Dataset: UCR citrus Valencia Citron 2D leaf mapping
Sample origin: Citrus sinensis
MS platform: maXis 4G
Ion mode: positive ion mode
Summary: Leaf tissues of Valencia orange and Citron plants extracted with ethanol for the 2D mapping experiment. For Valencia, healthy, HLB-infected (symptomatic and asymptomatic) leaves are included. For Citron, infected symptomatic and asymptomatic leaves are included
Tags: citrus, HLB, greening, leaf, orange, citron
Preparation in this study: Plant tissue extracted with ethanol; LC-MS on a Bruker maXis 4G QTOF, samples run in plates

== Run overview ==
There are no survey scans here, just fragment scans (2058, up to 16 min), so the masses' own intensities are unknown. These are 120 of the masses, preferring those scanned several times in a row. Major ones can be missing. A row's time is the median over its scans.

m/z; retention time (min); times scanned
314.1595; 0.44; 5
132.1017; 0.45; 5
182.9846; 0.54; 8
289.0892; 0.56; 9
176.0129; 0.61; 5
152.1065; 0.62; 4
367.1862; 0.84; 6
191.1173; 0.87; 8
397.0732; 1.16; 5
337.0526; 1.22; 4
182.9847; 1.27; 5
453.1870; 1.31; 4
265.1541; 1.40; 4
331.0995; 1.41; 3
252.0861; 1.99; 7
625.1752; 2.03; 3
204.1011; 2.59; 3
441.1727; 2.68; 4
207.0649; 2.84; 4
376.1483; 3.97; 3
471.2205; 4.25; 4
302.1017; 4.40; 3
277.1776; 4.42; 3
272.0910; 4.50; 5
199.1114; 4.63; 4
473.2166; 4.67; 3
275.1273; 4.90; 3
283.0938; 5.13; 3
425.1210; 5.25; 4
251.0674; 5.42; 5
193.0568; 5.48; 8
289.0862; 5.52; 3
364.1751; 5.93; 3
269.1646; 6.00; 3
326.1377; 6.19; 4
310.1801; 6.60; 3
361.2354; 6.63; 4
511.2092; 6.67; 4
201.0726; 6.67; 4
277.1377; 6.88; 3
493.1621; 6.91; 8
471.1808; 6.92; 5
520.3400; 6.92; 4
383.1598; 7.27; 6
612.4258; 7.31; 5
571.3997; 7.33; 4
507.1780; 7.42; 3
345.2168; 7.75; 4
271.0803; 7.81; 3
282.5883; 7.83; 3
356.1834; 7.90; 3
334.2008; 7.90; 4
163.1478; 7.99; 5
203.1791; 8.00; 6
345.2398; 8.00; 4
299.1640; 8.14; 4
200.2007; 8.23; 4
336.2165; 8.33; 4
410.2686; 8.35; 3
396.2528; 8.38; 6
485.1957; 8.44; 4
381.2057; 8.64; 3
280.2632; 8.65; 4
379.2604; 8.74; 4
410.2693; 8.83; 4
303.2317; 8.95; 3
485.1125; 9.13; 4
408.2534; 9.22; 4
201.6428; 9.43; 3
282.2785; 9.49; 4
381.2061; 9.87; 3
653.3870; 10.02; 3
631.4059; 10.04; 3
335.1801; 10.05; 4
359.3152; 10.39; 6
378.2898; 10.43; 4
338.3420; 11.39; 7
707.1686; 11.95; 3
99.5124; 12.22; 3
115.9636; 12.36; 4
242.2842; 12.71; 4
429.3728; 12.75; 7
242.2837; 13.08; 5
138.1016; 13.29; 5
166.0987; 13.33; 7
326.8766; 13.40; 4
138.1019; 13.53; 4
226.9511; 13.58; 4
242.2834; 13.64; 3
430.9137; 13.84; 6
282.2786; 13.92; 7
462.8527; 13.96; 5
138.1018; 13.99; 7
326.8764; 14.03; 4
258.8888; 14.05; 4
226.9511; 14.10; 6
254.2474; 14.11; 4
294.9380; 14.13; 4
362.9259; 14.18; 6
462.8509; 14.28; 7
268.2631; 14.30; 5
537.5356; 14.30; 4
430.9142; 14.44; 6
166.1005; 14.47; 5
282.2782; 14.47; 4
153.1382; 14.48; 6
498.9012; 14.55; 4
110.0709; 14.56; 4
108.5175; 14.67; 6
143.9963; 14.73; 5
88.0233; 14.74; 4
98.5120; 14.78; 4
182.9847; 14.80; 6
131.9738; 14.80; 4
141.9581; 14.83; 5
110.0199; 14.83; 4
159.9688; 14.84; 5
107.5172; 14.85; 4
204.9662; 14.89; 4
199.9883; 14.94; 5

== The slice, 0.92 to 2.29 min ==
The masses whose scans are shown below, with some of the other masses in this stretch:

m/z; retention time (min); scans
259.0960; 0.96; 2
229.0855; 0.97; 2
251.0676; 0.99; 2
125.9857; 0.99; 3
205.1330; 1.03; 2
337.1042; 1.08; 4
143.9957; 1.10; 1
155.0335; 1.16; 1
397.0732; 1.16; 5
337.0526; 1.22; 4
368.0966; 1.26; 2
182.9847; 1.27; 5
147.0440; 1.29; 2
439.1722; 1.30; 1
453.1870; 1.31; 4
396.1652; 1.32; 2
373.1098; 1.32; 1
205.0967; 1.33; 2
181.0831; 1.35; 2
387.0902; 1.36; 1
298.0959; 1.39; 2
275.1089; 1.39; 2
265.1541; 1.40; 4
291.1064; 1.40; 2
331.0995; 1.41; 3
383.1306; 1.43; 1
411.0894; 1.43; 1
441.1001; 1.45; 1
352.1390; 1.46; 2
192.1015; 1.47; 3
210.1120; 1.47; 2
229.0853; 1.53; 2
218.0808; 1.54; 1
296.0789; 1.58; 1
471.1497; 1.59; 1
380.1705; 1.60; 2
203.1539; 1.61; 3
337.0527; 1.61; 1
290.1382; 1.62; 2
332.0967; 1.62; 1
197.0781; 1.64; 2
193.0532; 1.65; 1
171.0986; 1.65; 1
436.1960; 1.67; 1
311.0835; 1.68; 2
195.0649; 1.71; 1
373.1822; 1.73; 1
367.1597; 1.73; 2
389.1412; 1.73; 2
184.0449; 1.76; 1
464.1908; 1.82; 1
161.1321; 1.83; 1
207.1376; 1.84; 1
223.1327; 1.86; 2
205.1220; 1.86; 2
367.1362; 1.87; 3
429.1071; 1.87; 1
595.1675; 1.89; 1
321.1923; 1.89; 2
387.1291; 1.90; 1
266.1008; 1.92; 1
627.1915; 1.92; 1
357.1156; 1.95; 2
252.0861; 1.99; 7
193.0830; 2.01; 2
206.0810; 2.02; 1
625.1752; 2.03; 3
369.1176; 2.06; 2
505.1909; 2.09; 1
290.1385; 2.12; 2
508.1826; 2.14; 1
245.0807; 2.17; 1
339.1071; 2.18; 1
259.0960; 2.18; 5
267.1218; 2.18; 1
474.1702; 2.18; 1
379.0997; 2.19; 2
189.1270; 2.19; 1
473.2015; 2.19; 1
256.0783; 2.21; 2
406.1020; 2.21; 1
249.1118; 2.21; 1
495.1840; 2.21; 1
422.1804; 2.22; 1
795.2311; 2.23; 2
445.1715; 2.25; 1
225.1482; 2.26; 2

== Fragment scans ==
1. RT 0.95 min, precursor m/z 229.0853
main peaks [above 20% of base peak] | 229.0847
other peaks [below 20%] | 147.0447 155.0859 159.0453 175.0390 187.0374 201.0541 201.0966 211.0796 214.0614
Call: Losses from the precursor: C2H4 to 201.0541, C3H6 to 187.0374, C2H2O3 to 155.0859. C14H13O3+; most likely C14H12O3 as [M+H]+. No structure assigned. Estimated probability 0.80. Likely class: Coumarins and derivatives. This scan alone may not settle the call.
Chance of each structure for C14H12O3 [M+H]+:
Seselin, CC1(C)C=Cc2c(ccc3ccc(=O)oc23)O1 0.08
angenomalin, C=C(C)C1Cc2c(ccc3ccc(=O)oc23)O1 0.07
other 0.85

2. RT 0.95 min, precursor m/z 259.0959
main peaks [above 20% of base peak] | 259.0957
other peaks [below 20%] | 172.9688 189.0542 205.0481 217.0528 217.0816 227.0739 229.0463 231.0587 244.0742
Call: Assigned ions: 205.0481 C11H9O4+, 189.0542 C11H9O3+. Composition C15H15O4+; not identified further.

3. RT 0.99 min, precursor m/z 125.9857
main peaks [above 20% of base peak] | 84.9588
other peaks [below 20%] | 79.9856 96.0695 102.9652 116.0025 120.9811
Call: Reads as calcium adduct ion (CaC3H4NO2+). Estimated probability 0.65.

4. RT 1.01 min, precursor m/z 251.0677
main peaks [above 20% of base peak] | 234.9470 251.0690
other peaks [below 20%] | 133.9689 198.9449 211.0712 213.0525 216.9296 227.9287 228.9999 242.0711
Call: Composition C14H12NaO3+; not identified further. This ion alone may not settle the call.

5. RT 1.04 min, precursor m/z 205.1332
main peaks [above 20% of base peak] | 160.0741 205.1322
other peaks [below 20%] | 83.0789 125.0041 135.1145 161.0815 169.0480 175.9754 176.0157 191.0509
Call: Losses from the precursor: C2H7N to 160.0741. Composition C12H17N2O+; not identified further. This scan alone may not settle the call.

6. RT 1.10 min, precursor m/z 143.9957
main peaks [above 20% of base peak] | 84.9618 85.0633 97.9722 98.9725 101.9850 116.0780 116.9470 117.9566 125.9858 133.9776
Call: Likely inorganic or metal-containing ion. Estimated probability 0.65.

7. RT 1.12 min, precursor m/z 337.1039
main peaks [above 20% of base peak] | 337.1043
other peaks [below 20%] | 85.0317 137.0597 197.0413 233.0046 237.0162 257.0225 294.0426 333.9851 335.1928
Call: Composition C18H18NaO5+; not identified further. This ion alone may not settle the call.

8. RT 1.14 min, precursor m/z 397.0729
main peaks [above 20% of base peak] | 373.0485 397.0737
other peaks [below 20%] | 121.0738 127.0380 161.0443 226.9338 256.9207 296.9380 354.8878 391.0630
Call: Tentative composition C15H18NaO11+. This scan alone may not settle the call.

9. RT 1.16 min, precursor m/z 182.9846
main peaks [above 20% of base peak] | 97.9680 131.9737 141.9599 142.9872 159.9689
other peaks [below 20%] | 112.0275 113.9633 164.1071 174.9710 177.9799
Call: Likely inorganic or metal-containing ion. Estimated probability 0.80.

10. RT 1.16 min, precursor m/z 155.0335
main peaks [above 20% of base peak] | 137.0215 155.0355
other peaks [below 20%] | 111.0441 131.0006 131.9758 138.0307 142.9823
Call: Losses from the precursor: CO2 to 111.0441. By mass alone: 111.0441 C6H7O2+.

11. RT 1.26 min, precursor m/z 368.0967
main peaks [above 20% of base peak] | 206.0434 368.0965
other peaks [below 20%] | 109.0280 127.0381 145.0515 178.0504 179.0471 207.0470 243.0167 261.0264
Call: C16H18NO9+; most likely C16H17NO9 as [M+H]+. No structure assigned. Estimated probability 0.94.
Chance of each structure for C16H17NO9 [M+H]+:
Xanthurenate-8-O-glucoside, O=C(O)c1cc(O)c2cccc(OC3OC(CO)C(O)C(O)C3O)c2n1 0.15
other 0.85

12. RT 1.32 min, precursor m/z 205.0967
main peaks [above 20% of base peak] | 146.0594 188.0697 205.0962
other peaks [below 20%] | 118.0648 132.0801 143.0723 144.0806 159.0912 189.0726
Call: Tryptophan, C11H12N2O2, [M+H]+, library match (level 2). SMILES c12ccccc1c(CC(N)C(=O)O)c[nH]2 Could also be O=C(O)CNCc1c[nH]c2ccccc12. Compound class: Indoles and derivatives.

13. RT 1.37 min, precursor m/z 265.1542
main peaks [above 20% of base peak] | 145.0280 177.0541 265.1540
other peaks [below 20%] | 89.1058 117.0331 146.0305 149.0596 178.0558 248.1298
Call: Assigned ions: 177.0541 C10H9O3+, 149.0596 C9H9O2+, 145.0280 C9H5O2+, 117.0331 C8H5O+. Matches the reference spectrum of Feruloylputrescine. Formula C14H20N2O3, ion [M+H]+, structure O=C(C=Cc1ccc(O)c(OC)c1)NCCCCN. Class: Phenylpropanoids and polyketides > Cinnamic acids and derivatives.

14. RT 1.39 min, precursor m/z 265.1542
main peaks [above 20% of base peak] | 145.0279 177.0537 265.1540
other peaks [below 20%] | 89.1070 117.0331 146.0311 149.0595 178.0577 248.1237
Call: [M+H]+, C14H20N2O3, N(CCCCN)C(=O)C=Cc1ccc(O)c(OC)c1, Feruloylputrescine [level 2]. Class: Cinnamic acids and derivatives.

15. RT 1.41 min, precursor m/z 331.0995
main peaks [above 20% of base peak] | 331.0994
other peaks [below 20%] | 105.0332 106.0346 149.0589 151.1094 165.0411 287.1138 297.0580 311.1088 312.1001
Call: C12H20NaO9+; most likely C12H20O9 as [M+Na]+. No structure assigned. This ion alone may not settle the call. Estimated probability 0.90.

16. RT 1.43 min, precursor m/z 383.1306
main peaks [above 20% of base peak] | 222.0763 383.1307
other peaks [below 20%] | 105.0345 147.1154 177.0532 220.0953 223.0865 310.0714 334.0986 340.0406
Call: No confident match or formula.

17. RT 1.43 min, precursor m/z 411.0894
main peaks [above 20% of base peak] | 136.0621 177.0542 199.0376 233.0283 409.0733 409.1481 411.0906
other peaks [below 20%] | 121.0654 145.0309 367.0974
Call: By mass alone: 121.0654 C8H9O+.

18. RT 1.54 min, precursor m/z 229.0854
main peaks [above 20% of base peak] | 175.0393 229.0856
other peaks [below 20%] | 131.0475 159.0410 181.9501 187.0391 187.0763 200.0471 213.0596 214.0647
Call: Composition C14H13O3+; not identified further. Estimated probability 0.99. Likely class: Coumarins and derivatives.
Chance of each structure:
Marmesin, CC(C)(O)C1Cc2cc3ccc(=O)oc3cc2O1 as [M+H-H2O]+ 0.25
2-prop-1-en-2-yl-2,3-dihydrofuro[2,3-g]chromen-6-one, C=C(C)C1Cc2cc3oc(=O)ccc3cc2O1 as [M+H]+ 0.10
CC1(C)Oc2ccc3ccc(=O)oc3c2CC1O as [M+H-H2O]+ 0.09
Aegelinol, CC1(C)Oc2cc3oc(=O)ccc3cc2CC1O as [M+H-H2O]+ 0.07
other 0.49

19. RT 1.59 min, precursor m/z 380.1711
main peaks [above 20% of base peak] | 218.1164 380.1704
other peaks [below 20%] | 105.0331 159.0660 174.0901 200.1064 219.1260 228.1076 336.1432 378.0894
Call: C19H26NO7+; most likely C19H25NO7 as [M+H]+. No structure assigned. Estimated probability 0.90.

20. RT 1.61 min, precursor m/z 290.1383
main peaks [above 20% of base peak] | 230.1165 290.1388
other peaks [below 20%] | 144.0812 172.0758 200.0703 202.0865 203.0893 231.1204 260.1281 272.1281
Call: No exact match. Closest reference: Dubinidine, COc1c2c(nc3ccccc13)OC(C(C)(O)CO)C2 ([M+H]+ 276.1230), shifted by +14.0157 (+CH2). Likely C16H19NO4, observed as [M+H]+. Treat the relationship as a lead only.

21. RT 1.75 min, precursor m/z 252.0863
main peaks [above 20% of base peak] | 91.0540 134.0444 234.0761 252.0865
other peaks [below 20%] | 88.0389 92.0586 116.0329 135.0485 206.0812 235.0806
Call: C12H13NO5, [M+H]+: Phenylacetylaspartic acid or an isomer (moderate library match). O=C(O)CC(NC(=O)Cc1ccccc1)C(=O)O. Class: Organic acids and derivatives > Carboxylic acids and derivatives.

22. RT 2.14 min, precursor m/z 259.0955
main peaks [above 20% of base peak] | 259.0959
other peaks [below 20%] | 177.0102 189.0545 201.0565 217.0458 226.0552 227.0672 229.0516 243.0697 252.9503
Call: Tentative composition C15H15O4+. Possibly formed in the source.

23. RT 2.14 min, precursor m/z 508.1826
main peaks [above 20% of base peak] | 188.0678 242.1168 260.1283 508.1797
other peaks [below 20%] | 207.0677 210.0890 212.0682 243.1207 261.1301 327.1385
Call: C24H30NO11+; most likely C24H29NO11 as [M+H]+. No structure assigned. Estimated probability 0.89. Likely class: Quinolines and derivatives.

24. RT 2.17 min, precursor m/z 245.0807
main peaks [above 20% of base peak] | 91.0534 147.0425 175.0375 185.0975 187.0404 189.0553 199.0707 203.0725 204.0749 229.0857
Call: Tentative composition C14H13O4+.

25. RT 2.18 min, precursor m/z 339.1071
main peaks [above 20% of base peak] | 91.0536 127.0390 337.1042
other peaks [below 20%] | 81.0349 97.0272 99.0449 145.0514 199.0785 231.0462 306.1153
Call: C16H19O8+; most likely C16H18O8 as [M+H]+. No structure assigned. This scan alone may not settle the call. Estimated probability 0.72.

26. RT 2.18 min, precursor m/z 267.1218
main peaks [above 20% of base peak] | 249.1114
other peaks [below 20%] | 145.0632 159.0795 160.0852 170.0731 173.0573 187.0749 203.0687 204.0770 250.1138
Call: Losses from the precursor: H2O to 249.1114. C14H19O5+; most likely C14H18O5 as [M+H]+. No structure assigned. This scan alone may not settle the call. Estimated probability 0.91.

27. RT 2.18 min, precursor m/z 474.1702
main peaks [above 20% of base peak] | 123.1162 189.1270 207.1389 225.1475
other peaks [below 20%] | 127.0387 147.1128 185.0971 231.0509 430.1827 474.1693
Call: By mass alone: 147.1128 C6H15N2O2+, 123.1162 C9H15+.

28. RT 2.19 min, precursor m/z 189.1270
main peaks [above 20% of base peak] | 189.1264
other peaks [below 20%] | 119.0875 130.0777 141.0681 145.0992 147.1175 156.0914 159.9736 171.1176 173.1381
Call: Losses from the precursor: C2H2O to 147.1175. Composition C13H17O+; not identified further. This scan alone may not settle the call.

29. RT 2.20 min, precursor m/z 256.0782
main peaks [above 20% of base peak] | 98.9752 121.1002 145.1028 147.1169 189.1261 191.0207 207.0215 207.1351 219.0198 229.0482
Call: Not annotated.

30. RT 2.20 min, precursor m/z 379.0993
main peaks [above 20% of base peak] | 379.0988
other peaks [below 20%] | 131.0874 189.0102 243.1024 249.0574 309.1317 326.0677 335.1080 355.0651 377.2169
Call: Losses from the precursor: CO2 to 335.1080. Tentative composition C16H20NaO9+. This ion alone may not settle the call.

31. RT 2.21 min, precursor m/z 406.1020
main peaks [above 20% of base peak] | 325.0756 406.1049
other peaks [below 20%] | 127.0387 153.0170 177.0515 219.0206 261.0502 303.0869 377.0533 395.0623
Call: Level 4: C16H18F3N3O4S | [M+H]+.

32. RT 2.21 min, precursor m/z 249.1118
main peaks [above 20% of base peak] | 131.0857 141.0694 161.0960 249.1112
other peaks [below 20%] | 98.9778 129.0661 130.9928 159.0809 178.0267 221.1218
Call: Composition C14H17O4+; not identified further.

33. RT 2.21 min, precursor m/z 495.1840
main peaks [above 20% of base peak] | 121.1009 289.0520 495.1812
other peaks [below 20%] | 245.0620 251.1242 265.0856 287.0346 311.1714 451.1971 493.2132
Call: Composition C22H32NaO11+; not identified further. This scan alone may not settle the call.

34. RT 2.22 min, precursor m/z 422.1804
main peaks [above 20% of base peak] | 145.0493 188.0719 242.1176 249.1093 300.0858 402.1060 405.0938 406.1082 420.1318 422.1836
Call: Losses from the precursor: C6H12O6 to 242.1176.

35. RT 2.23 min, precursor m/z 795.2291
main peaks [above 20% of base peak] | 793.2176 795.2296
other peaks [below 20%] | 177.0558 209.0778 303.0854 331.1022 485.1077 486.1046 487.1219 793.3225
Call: Tentative composition C34H44NaO20+. Estimated probability 0.83.

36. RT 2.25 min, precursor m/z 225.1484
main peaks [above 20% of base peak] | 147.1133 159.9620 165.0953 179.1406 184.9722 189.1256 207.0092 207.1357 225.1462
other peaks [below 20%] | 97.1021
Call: No confident match or formula.

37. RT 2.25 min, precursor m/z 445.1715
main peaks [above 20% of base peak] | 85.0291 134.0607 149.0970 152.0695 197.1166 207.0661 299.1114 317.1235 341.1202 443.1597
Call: Tentative composition C20H29O11+. This scan alone may not settle the call. Much of the strong signal is not assigned to this ion.

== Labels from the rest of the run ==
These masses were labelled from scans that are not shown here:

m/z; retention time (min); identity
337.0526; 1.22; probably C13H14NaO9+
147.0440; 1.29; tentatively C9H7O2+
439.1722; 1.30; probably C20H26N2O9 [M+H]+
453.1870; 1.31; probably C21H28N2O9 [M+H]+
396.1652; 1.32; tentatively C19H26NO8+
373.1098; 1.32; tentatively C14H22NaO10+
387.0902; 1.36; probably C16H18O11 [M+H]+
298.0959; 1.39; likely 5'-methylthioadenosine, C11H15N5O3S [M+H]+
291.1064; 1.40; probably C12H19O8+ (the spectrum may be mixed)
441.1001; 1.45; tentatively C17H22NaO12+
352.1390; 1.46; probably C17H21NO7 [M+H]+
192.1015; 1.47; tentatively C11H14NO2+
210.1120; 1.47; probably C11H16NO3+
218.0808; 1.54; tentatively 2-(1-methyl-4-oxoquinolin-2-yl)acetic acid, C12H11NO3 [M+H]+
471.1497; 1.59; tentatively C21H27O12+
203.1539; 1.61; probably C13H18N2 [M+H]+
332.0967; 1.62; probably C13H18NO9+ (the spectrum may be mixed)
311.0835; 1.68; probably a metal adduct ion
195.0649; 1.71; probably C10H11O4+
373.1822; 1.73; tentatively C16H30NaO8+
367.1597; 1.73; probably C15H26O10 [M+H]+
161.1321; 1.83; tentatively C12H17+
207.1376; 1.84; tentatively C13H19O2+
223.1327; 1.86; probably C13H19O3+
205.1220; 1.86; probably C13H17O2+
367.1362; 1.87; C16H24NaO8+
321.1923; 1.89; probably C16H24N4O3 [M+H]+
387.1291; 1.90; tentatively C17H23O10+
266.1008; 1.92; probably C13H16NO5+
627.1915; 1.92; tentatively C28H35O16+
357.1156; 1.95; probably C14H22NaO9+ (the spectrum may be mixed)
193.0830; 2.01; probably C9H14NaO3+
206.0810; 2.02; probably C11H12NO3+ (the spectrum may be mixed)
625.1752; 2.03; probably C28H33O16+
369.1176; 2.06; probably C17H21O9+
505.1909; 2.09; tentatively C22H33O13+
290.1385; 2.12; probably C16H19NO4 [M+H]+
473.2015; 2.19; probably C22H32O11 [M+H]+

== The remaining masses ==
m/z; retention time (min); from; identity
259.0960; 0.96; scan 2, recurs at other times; probably C15H15O4+ (perhaps background, or a peak's tail)
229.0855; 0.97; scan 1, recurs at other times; probably C14H12O3 [M+H]+ (perhaps background, or a peak's tail)
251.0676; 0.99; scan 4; probably C14H12NaO3+
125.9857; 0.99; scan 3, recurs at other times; probably a calcium adduct ion (perhaps background, or a peak's tail)
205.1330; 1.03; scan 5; probably C12H17N2O+
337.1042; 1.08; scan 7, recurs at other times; probably C18H18NaO5+ (perhaps background, or a peak's tail)
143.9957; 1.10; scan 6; probably an inorganic or metal-containing ion
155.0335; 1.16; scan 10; unlabelled
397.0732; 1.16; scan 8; tentatively C15H18NaO11+
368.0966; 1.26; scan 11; probably C16H17NO9 [M+H]+
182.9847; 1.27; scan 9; probably an inorganic or metal-containing ion
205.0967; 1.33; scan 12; putatively Tryptophan or an isomer, C11H12N2O2 [M+H]+
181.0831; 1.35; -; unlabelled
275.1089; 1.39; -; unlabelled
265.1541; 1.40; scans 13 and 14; putatively Feruloylputrescine, C14H20N2O3 [M+H]+
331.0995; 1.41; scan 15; probably C12H20O9 [M+Na]+
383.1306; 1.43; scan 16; unlabelled
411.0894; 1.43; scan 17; unlabelled
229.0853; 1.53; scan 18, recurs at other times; C14H13O3+ (perhaps background, or a peak's tail)
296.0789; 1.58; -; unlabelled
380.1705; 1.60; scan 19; probably C19H25NO7 [M+H]+
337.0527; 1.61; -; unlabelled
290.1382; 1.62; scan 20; probably C16H19NO4 [M+H]+
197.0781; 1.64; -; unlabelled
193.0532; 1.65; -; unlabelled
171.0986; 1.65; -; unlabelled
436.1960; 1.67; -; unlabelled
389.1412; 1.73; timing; probably [M+Na]+ of the molecule that gives 367.1597 (C15H26O10)
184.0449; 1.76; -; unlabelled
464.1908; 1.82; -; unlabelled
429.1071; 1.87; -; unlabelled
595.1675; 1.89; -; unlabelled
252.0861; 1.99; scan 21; tentatively Phenylacetylaspartic acid or an isomer, C12H13NO5 [M+H]+
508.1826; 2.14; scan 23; probably C24H29NO11 [M+H]+
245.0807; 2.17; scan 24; tentatively C14H13O4+
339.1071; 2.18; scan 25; probably C16H18O8 [M+H]+
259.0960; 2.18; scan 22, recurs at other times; tentatively C15H15O4+ (perhaps background, or a peak's tail)
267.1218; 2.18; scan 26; probably C14H18O5 [M+H]+
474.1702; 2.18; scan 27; unlabelled
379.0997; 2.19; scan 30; tentatively C16H20NaO9+
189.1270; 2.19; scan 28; probably C13H17O+
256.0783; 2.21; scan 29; unlabelled
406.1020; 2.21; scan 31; probably C16H18F3N3O4S [M+H]+
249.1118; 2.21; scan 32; probably C14H17O4+
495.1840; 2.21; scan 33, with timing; probably [M+Na]+ of the molecule that gives 473.2015 (C22H32O11)
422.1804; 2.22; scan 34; unlabelled
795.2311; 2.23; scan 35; tentatively C34H44NaO20+
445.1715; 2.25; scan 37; tentatively C20H29O11+ (the spectrum may be mixed)
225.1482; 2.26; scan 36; unlabelled

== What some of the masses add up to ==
- At 1.73 min, 2 masses probably come from one molecule, C15H26O10: 367.1597 [M+H]+ and 389.1412 [M+Na]+.
- At 2.19 min, 2 masses probably come from one molecule, C22H32O11: 473.2015 [M+H]+ and 495.1840 [M+Na]+.